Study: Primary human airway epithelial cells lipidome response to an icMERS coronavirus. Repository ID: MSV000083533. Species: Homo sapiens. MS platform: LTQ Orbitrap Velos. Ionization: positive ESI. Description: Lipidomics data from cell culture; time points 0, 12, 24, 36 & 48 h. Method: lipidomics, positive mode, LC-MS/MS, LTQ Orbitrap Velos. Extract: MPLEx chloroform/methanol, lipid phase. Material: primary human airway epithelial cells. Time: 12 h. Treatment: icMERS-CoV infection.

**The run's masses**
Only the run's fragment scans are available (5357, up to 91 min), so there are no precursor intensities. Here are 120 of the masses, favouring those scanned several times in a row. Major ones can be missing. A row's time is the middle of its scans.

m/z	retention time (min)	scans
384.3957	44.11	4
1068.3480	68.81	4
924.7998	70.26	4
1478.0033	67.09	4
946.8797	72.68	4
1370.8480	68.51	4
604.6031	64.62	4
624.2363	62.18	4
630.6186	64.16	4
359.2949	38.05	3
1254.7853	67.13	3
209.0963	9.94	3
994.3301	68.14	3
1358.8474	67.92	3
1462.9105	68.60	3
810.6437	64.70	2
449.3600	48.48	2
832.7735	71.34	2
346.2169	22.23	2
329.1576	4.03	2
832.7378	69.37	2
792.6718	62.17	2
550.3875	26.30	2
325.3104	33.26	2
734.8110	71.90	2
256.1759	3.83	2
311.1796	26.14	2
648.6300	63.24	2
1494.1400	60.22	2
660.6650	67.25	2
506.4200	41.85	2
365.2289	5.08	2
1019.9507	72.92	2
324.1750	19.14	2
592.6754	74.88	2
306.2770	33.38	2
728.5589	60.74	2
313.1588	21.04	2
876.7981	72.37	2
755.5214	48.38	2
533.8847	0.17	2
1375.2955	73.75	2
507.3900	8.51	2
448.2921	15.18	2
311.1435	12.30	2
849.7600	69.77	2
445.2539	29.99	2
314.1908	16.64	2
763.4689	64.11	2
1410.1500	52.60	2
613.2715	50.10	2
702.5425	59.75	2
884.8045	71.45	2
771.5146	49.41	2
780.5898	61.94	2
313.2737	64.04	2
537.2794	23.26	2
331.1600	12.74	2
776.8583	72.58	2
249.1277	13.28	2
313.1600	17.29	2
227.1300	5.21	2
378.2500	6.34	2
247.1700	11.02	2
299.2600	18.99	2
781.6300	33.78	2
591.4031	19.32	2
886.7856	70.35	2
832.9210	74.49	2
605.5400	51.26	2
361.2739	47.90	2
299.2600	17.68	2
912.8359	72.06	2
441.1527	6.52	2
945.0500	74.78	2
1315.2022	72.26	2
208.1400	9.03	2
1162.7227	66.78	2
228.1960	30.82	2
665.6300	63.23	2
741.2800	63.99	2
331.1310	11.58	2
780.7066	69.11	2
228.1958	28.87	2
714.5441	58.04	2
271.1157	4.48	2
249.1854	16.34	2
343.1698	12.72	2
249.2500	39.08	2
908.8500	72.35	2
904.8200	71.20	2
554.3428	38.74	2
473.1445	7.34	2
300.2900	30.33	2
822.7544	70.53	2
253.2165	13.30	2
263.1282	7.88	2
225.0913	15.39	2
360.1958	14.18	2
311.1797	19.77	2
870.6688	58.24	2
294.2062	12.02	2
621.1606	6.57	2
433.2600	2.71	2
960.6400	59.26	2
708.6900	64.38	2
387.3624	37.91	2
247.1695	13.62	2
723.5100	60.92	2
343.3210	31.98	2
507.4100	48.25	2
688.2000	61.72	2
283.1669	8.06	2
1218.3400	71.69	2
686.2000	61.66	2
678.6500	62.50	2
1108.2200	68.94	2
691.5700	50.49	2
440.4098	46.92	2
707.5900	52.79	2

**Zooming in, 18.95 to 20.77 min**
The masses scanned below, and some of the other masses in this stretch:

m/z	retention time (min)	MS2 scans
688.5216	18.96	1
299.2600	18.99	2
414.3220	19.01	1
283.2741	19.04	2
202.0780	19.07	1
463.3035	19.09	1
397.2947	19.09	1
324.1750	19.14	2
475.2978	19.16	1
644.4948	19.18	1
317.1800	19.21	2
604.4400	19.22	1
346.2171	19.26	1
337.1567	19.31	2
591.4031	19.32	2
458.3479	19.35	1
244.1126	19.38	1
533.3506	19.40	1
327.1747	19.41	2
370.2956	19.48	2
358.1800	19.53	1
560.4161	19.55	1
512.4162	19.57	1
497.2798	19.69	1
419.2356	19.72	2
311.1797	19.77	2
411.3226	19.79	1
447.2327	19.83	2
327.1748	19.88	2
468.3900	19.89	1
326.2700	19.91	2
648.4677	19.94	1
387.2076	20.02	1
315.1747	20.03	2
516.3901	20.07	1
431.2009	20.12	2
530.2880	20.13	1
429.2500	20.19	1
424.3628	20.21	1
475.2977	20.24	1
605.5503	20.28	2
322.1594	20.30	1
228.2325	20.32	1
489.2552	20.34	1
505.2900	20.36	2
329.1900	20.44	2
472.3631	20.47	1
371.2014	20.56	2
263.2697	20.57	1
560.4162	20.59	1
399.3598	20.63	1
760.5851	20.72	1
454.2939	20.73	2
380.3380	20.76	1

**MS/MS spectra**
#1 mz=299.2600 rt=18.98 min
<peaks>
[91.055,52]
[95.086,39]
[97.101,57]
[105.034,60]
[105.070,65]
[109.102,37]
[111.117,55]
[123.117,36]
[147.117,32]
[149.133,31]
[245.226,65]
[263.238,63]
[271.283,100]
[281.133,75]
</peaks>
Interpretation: By mass alone: 123.117 C9H15+, 111.117 C8H15+, 109.102 C8H13+, 97.101 C7H13+, 95.086 C7H11+, 91.055 C7H7+. Commonly read as 91.055 (benzyl or tropylium), though other structures fit. Formula: undetermined. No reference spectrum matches.

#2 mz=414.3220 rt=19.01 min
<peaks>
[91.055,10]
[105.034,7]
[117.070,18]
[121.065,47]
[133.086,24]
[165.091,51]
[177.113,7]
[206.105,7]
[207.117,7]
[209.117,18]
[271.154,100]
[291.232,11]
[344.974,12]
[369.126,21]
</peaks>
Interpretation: Likely formula C23H40O5 ([M+NH4]+, ion C23H44NO5+).
Annotated peaks:
91.055 C7H7+
105.034 C7H5O+
117.070 C9H9+
121.065 C8H9O+
165.091 C10H13O2+
207.117 C16H15+
209.117 C12H17O3+
271.154 C14H23O5+
Possible structures for C23H40O5 [M+NH4]+ (probability):
0.18 CCCCCCC(C)(C)c1ccc(OCCOCCOCCOCCO)cc1
0.82 something else

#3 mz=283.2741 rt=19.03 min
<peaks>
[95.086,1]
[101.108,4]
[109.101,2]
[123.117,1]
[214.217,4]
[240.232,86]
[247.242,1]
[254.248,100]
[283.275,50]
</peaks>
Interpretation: Likely formula C17H34N2O ([M+H]+, ion C17H35N2O+).
Annotated peaks:
101.108 C5H13N2+
214.217 C13H28NO+ (loss of C4H7N)
240.232 C15H30NO+ (loss of C2H5N)
254.248 C16H32NO+ (loss of CH3N)
283.275 C17H35N2O+ (precursor)
Possible structures for C17H34N2O [M+H]+ (probability):
0.20 1-(1,4-diazepan-1-yl)dodecan-1-one, CCCCCCCCCCCC(=O)N1CCCNCC1
0.04 N-methyl-N-pyrrolidin-3-yldodecanamide, CCCCCCCCCCCC(=O)N(C)C1CCNC1
0.76 something else

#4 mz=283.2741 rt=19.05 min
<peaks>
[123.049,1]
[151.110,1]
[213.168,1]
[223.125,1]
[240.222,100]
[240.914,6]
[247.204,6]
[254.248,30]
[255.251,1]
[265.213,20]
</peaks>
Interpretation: Ion formula C17H35N2O+; adduct and structure open. This scan alone may not settle the call.

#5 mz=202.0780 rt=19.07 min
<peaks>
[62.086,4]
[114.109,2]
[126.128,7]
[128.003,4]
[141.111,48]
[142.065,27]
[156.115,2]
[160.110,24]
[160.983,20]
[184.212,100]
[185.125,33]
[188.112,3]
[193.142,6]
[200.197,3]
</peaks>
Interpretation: Formula: undetermined. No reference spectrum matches.

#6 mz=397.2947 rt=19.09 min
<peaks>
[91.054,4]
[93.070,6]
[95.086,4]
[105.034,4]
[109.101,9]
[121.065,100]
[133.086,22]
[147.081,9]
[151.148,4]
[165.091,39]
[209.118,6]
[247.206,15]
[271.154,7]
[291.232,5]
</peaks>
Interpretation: Comes out with scan 2, and together they fit one molecule, C23H40O5, as [M+NH4]+ there and [M+H]+ here. [M+H]+ of C23H40O5; a weak lead is nonoxynol 4, CCCCCCCCCc1ccc(OCCOCCOCCOCCO)cc1 or something close to it.
Annotated peaks:
91.054 C7H7+
93.070 C7H9+
105.034 C7H5O+
109.101 C8H13+
121.065 C8H9O+
147.081 C10H11O+
151.148 C11H19+
165.091 C10H13O2+
209.118 C12H17O3+
247.206 C17H27O+
271.154 C14H23O5+
291.232 C19H31O2+
Possible structures for C23H40O5 [M+H]+ (probability):
0.08 nonoxynol 4, CCCCCCCCCc1ccc(OCCOCCOCCOCCO)cc1
0.06 CCCCCCC(C)(C)c1ccc(OCCOCCOCCOCCO)cc1
0.86 something else

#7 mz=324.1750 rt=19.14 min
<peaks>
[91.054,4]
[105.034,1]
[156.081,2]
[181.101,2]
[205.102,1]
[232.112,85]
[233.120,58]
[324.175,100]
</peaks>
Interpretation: Ion formula C24H22N+; adduct and structure open.
Annotated peaks:
91.054 C7H7+
232.112 C17H14N+ (loss of C7H8)
233.120 C17H15N+•
324.175 C24H22N+ (precursor)

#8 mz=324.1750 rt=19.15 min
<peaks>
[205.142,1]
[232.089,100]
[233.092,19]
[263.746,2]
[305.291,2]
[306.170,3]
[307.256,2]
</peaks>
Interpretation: Ion formula C24H22N+; adduct and structure open. This scan alone may not settle the call. Some main peaks are unassigned, so the spectrum may be mixed.

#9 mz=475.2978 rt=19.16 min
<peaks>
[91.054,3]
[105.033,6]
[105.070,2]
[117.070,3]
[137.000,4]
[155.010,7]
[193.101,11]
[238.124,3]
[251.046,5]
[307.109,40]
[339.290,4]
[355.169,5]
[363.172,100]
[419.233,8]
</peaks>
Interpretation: Likely formula C28H43O4P ([M+H]+, ion C28H44O4P+).
Annotated peaks:
105.033 C7H5O+
193.101 C15H13+
251.046 C12H12O4P+
307.109 C16H20O4P+
363.172 C20H28O4P+
419.233 C24H36O4P+ (loss of C4H8)
Possible structures for C28H43O4P [M+H]+ (probability):
0.34 bis(2,4-ditert-butylphenyl) hydrogen phosphate, CC(C)(C)c1ccc(OP(=O)(O)Oc2ccc(C(C)(C)C)cc2C(C)(C)C)c(C(C)(C)C)c1
0.66 something else

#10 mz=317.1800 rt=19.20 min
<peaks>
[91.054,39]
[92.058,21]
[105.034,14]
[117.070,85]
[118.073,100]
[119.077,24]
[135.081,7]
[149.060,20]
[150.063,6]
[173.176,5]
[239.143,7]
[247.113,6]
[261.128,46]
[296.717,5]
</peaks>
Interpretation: By mass alone: 117.070 C9H9+, 91.054 C7H7+. Commonly read as 91.054 (benzyl or tropylium), though other structures fit. Formula: undetermined. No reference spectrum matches.

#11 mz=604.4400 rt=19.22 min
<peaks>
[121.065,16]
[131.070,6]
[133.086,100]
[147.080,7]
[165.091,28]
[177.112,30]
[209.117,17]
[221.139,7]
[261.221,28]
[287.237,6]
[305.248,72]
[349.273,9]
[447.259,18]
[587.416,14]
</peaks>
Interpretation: Likely formula C32H58O9 ([M+NH4]+, ion C32H62NO9+).
Annotated peaks:
121.065 C8H9O+
131.070 C6H11O3+
147.080 C10H11O+
165.091 C10H13O2+
209.117 C12H17O3+
261.221 C18H29O+
287.237 C20H31O+
305.248 C20H33O2+
447.259 C22H39O9+
587.416 C32H59O9+ (loss of NH3)
Possible structures for C32H58O9 [M+NH4]+ (probability):
0.07 CCCCCCCCCCc1ccc(OCCOCCOCCOCCOCCOCCOCCOCCO)cc1 (in silico)
0.04 CCCCCCCC(C)(C)c1ccc(OCCOCCOCCOCCOCCOCCOCCOCCO)cc1 (in silico)
0.89 something else

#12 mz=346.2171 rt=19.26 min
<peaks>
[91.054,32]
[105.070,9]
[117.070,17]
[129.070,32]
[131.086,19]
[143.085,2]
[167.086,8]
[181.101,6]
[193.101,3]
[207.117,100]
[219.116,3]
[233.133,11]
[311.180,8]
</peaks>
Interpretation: Ion formula probably C24H28NO+.
Annotated peaks:
91.054 C7H7+
105.070 C8H9+
117.070 C9H9+
129.070 C10H9+
131.086 C10H11+
167.086 C13H11+
181.101 C14H13+
207.117 C16H15+
233.133 C18H17+
311.180 C24H23+ (loss of H2O + NH3)

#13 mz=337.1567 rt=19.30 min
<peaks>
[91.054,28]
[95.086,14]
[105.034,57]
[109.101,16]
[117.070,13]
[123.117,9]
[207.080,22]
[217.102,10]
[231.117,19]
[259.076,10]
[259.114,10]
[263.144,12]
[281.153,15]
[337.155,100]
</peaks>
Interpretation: By mass alone: 123.117 C9H15+, 117.070 C9H9+, 109.101 C8H13+, 95.086 C7H11+, 91.054 C7H7+. Commonly read as 91.054 (benzyl or tropylium), though other structures fit. Ranked ion formulas (unconfirmed): C23H22NaO+ 0.09. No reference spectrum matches.

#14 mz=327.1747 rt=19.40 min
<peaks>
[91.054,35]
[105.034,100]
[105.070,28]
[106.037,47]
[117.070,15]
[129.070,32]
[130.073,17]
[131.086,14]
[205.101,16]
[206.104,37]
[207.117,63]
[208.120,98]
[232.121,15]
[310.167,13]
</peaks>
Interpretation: Likely formula C24H22O ([M+H]+, ion C24H23O+). This scan alone may not settle the call.
Annotated peaks:
91.054 C7H7+
105.034 C7H5O+
105.070 C8H9+
117.070 C9H9+
129.070 C10H9+
131.086 C10H11+
205.101 C16H13+
207.117 C16H15+

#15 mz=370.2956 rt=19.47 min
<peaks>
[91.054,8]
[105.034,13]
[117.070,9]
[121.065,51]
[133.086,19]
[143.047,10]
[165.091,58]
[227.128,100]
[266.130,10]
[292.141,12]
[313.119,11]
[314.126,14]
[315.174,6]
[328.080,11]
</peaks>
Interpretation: Likely formula C21H36O4 ([M+NH4]+, ion C21H40NO4+).
Annotated peaks:
91.054 C7H7+
105.034 C7H5O+
117.070 C9H9+
121.065 C8H9O+
165.091 C10H13O2+
227.128 C12H19O4+

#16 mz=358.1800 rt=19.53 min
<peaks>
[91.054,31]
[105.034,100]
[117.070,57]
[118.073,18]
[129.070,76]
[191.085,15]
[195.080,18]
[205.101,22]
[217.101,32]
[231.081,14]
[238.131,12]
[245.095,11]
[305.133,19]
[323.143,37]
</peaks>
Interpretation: Ion formula probably C24H24NO2+.
Annotated peaks:
91.054 C7H7+
105.034 C7H5O+
117.070 C9H9+
129.070 C10H9+
191.085 C15H11+
195.080 C14H11O+
205.101 C16H13+
217.101 C17H13+
231.081 C17H11O+
305.133 C24H17+ (loss of 2 H2O + NH3)
323.143 C24H19O+ (loss of H2O + NH3)

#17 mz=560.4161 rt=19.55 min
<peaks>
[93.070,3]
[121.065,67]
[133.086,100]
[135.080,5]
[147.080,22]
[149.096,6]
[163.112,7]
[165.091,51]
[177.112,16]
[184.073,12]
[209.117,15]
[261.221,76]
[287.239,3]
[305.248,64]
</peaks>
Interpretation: Likely formula C30H54O8 ([M+NH4]+, ion C30H58NO8+).
Annotated peaks:
121.065 C8H9O+
135.080 C9H11O+
147.080 C10H11O+
149.096 C10H13O+
163.112 C11H15O+
165.091 C10H13O2+
209.117 C12H17O3+
261.221 C18H29O+
305.248 C20H33O2+
Possible structures for C30H54O8 [M+NH4]+ (probability):
0.12 CCCCCCCCCCc1ccc(OCCOCCOCCOCCOCCOCCOCCO)cc1 (in silico)
0.88 something else

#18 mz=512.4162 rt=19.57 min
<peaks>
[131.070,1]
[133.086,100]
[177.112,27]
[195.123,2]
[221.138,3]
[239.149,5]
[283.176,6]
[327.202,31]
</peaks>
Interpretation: Likely formula C26H54O8 ([M+NH4]+, ion C26H58NO8+). Class: Organooxygen compounds.
Annotated peaks:
133.086 C6H13O3+
177.112 C8H17O4+
239.149 C10H23O6+
283.176 C12H27O7+
327.202 C14H31O8+
Possible structures for C26H54O8 [M+NH4]+ (probability):
0.38 Dodecylheptaglycol, CCCCCCCCCCCCOCCOCCOCCOCCOCCOCCOCCO
0.04 CCCCCCCCCCC(C)OCCOCCOCCOCCOCCOCCOCCO (in silico)
0.04 CCCCCCCC(CCCC)OCCOCCOCCOCCOCCOCCOCCO
0.54 something else

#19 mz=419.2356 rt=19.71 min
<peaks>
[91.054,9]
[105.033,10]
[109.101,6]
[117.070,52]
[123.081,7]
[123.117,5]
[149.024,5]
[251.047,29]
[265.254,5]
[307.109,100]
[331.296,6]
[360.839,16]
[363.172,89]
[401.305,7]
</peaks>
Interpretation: Mass differences fit C4H8 to 363.172. Ranked ion formulas (unconfirmed): C24H36O4P+ 0.61. The first would be C24H35O4P as [M+H]+. Under C24H36O4P+: fragments: 363.172 C20H28O4P+, 307.109 C16H20O4P+, 265.254 C18H33O+, 251.047 C12H12O4P+, 123.117 C9H15+, 123.081 C8H11O+, 117.070 C9H9+, 109.101 C8H13+, 105.033 C7H5O+, 91.054 C7H7+. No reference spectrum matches.

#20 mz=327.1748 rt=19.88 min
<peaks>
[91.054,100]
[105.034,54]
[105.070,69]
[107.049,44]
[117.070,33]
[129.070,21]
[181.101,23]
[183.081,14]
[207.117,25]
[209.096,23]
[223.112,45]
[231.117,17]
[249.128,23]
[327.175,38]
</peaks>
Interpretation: Ion formula probably C24H23O+. This scan alone may not settle the call.
Annotated peaks:
91.054 C7H7+
105.034 C7H5O+
105.070 C8H9+
107.049 C7H7O+
117.070 C9H9+
129.070 C10H9+
181.101 C14H13+
183.081 C13H11O+
207.117 C16H15+
209.096 C15H13O+
223.112 C16H15O+
231.117 C18H15+ (loss of C6H8O)
249.128 C18H17O+ (loss of C6H6)
327.175 C24H23O+ (precursor)

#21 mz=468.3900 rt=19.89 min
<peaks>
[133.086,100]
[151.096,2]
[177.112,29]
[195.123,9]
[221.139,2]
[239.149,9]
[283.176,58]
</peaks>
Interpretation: Likely formula C24H50O7 ([M+NH4]+, ion C24H54NO7+). Class: Organooxygen compounds.
Annotated peaks:
195.123 C8H19O5+
239.149 C10H23O6+
283.176 C12H27O7+

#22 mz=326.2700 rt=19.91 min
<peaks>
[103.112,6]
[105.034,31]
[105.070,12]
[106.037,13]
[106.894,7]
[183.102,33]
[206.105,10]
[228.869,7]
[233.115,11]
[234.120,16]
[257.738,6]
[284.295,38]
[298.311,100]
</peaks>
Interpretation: By mass alone: 105.070 C8H9+, 103.112 C6H15O+. Formula: undetermined. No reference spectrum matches.

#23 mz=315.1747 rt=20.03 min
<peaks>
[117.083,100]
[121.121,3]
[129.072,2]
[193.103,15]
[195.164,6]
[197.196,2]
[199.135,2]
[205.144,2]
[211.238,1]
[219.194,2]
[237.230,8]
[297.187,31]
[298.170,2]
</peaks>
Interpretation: Ion formula probably C23H23O+. This scan alone may not settle the call. Some main peaks are unassigned, so the spectrum may be mixed.

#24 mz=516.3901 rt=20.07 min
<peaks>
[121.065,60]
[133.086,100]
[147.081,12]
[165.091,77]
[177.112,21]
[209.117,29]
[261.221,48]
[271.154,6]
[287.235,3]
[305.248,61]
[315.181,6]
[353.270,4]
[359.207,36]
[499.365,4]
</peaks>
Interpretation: Likely formula C28H50O7 ([M+NH4]+, ion C28H54NO7+).
Annotated peaks:
121.065 C8H9O+
147.081 C10H11O+
165.091 C10H13O2+
209.117 C12H17O3+
261.221 C18H29O+
271.154 C14H23O5+
315.181 C16H27O6+
359.207 C18H31O7+

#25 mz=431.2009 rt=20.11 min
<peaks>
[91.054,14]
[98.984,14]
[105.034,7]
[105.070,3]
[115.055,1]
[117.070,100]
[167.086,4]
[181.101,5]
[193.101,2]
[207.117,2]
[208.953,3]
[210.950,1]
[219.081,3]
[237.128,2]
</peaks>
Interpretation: Ranked ion formulas (unconfirmed): C31H27O2+ 0.62. Under C31H27O2+: fragment formulas: 181.101 C14H13+, 167.086 C13H11+, 117.070 C9H9+, 105.034 C7H5O+, 91.054 C7H7+. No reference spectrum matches.

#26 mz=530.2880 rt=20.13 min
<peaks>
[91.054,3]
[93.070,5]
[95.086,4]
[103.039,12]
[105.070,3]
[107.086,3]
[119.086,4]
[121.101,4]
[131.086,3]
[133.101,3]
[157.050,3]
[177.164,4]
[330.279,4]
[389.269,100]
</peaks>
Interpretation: Ion formula C26H45NO8P+; adduct and structure open. Class: Glycerophospholipids.
Annotated peaks:
93.070 C7H9+
95.086 C7H11+
103.039 C4H7O3+
330.279 C22H36NO+
389.269 C24H37O4+

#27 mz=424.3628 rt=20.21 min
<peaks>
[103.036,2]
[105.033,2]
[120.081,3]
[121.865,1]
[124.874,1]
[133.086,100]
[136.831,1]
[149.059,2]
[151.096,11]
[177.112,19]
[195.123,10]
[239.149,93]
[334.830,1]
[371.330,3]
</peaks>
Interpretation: [M+NH4]+ of C22H46O6; probably Laureth-5, CCCCCCCCCCCCOCCOCCOCCOCCOCCO or a near isomer. Class: Organooxygen compounds.
Annotated peaks:
151.096 C6H15O4+
195.123 C8H19O5+
239.149 C10H23O6+
Possible structures for C22H46O6 [M+NH4]+ (probability):
0.44 Laureth-5, CCCCCCCCCCCCOCCOCCOCCOCCOCCO
0.17 CCCCCCCCCCC(C)OCCOCCOCCOCCOCCO
0.04 CCCCCCCCCC(CC)OCCOCCOCCOCCOCCO
0.03 CCCCCCCC(CCCC)OCCOCCOCCOCCOCCO
0.32 something else

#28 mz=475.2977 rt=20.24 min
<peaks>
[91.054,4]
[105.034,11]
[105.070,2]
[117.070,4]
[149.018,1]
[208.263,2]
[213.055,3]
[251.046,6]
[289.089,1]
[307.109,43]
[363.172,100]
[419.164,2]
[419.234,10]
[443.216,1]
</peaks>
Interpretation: Likely formula C28H43O4P ([M+H]+, ion C28H44O4P+).
Annotated peaks:
105.034 C7H5O+
251.046 C12H12O4P+
307.109 C16H20O4P+
363.172 C20H28O4P+
419.234 C24H36O4P+ (loss of C4H8)
Possible structures for C28H43O4P [M+H]+ (probability):
0.35 bis(2,4-ditert-butylphenyl) hydrogen phosphate, CC(C)(C)c1ccc(OP(=O)(O)Oc2ccc(C(C)(C)C)cc2C(C)(C)C)c(C(C)(C)C)c1
0.65 something else

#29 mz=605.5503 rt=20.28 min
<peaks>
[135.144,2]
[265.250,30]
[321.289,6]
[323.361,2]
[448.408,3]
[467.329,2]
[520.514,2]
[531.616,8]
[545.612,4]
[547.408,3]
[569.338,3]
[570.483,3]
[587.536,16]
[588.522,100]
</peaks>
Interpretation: Ion formula C39H73O4+; adduct and structure open. This scan alone may not settle the call.

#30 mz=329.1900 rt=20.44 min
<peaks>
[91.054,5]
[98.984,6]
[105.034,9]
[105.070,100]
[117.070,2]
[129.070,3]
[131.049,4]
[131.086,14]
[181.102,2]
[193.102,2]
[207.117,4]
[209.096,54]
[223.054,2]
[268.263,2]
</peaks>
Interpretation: Ion formula probably C24H25O+.
Annotated peaks:
91.054 C7H7+
105.034 C7H5O+
105.070 C8H9+
131.086 C10H11+
207.117 C16H15+
209.096 C15H13O+

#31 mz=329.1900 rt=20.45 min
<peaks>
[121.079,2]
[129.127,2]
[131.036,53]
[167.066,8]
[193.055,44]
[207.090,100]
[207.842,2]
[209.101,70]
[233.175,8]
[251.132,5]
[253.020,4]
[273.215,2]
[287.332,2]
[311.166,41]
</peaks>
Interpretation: Ion formula probably C24H25O+. This scan alone may not settle the call. Some main peaks are unassigned, so the spectrum may be mixed.

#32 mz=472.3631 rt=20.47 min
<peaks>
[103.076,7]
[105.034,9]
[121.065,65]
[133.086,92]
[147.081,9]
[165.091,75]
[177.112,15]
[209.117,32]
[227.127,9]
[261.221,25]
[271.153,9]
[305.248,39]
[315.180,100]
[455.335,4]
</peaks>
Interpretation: Likely formula C26H46O6 ([M+NH4]+, ion C26H50NO6+).
Annotated peaks:
103.076 C5H11O2+
105.034 C7H5O+
121.065 C8H9O+
147.081 C10H11O+
165.091 C10H13O2+
209.117 C12H17O3+
227.127 C12H19O4+
271.153 C14H23O5+
315.180 C16H27O6+
Possible structures for C26H46O6 [M+NH4]+ (probability):
0.15 CCCCCCCCCCc1ccc(OCCOCCOCCOCCOCCO)cc1 (in silico)
0.85 something else

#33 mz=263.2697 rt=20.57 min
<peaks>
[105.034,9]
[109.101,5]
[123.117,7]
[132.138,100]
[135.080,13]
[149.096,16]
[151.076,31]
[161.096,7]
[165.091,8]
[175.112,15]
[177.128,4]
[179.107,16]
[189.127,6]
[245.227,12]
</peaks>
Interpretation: The ion at 132.138 would be the monomer if this is a proton-bound dimer. By mass alone: 132.138 C7H18NO+. Formula: undetermined. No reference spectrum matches.

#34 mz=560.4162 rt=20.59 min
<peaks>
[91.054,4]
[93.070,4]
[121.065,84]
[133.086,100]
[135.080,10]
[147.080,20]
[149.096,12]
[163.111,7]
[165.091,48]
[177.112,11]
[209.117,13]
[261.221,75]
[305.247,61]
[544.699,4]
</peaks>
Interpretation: Likely formula C30H54O8 ([M+NH4]+, ion C30H58NO8+).
Annotated peaks:
91.054 C7H7+
93.070 C7H9+
121.065 C8H9O+
135.080 C9H11O+
147.080 C10H11O+
149.096 C10H13O+
163.111 C11H15O+
165.091 C10H13O2+
209.117 C12H17O3+
261.221 C18H29O+
305.247 C20H33O2+
Possible structures for C30H54O8 [M+NH4]+ (probability):
0.12 CCCCCCCCCCc1ccc(OCCOCCOCCOCCOCCOCCOCCO)cc1 (in silico)
0.88 something else

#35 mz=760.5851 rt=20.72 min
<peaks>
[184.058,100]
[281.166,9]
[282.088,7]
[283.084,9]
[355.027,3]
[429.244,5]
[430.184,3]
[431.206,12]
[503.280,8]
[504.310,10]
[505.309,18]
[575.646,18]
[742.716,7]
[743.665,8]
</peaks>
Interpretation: Ion formula probably C42H83NO8P+.

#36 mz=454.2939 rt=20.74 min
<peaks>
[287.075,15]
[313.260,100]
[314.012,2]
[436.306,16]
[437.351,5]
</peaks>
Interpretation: Ion formula probably C28H40NO4+.

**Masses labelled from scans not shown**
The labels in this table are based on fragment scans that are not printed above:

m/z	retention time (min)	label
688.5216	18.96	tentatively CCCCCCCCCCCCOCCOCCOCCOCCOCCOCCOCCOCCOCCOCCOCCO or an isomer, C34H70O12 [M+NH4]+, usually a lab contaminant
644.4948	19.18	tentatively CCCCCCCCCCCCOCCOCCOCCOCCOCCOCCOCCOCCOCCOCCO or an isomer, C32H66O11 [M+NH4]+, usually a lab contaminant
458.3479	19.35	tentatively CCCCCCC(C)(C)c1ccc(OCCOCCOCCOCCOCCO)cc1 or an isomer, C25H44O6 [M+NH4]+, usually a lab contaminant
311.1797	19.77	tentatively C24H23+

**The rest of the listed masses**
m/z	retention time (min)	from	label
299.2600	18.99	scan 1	unknown
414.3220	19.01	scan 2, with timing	probably [M+NH4]+ of the molecule that gives 397.2947 (tentatively nonoxynol 4 or an isomer), usually a lab contaminant
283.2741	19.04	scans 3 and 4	probably C17H34N2O [M+H]+
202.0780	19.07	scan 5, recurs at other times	unknown (perhaps background, or a peak's tail)
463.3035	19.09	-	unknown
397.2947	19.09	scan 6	tentatively nonoxynol 4 or an isomer, C23H40O5 [M+H]+, usually a lab contaminant
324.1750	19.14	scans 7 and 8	C24H22N+
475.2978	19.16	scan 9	probably C28H43O4P [M+H]+
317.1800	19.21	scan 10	unknown
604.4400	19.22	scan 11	probably C32H58O9 [M+NH4]+
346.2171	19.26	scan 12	tentatively C24H28NO+
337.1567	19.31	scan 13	unknown
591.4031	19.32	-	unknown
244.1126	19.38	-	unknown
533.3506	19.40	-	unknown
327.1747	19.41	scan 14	probably C24H22O [M+H]+
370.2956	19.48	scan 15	probably C21H36O4 [M+NH4]+
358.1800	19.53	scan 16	tentatively C24H24NO2+
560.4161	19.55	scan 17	probably C30H54O8 [M+NH4]+
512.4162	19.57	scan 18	probably C26H54O8 [M+NH4]+
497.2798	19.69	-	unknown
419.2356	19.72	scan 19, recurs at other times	unknown (perhaps background, or a peak's tail)
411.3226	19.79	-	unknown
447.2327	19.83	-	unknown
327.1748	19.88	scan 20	tentatively C24H23O+
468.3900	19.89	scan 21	probably C24H50O7 [M+NH4]+
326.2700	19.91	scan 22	unknown
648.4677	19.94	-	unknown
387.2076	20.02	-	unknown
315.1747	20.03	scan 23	tentatively C23H23O+ (the spectrum may be mixed)
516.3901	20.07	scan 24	probably C28H50O7 [M+NH4]+
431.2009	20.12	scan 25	unknown
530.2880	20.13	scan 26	C26H45NO8P+
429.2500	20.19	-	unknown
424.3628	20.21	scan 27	likely Laureth-5 or an isomer, C22H46O6 [M+NH4]+, usually a lab contaminant
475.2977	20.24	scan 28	probably C28H43O4P [M+H]+
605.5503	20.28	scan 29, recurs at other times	probably C39H73O4+ (perhaps background, or a peak's tail)
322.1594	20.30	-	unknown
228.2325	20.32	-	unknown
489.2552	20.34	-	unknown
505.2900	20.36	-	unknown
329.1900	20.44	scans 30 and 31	tentatively C24H25O+
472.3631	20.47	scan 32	probably C26H46O6 [M+NH4]+
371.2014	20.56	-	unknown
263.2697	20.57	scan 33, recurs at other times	unknown (perhaps background, or a peak's tail)
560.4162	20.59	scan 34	probably C30H54O8 [M+NH4]+
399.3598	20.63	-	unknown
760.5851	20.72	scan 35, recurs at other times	tentatively C42H83NO8P+ (perhaps background, or a peak's tail)
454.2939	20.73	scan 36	tentatively C28H40NO4+
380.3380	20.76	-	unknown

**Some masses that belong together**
- At 19.09 min, 2 masses probably come from one molecule, tentatively nonoxynol 4 or an isomer (C23H40O5), usually a lab contaminant: 397.2947 [M+H]+ and 414.3220 [M+NH4]+.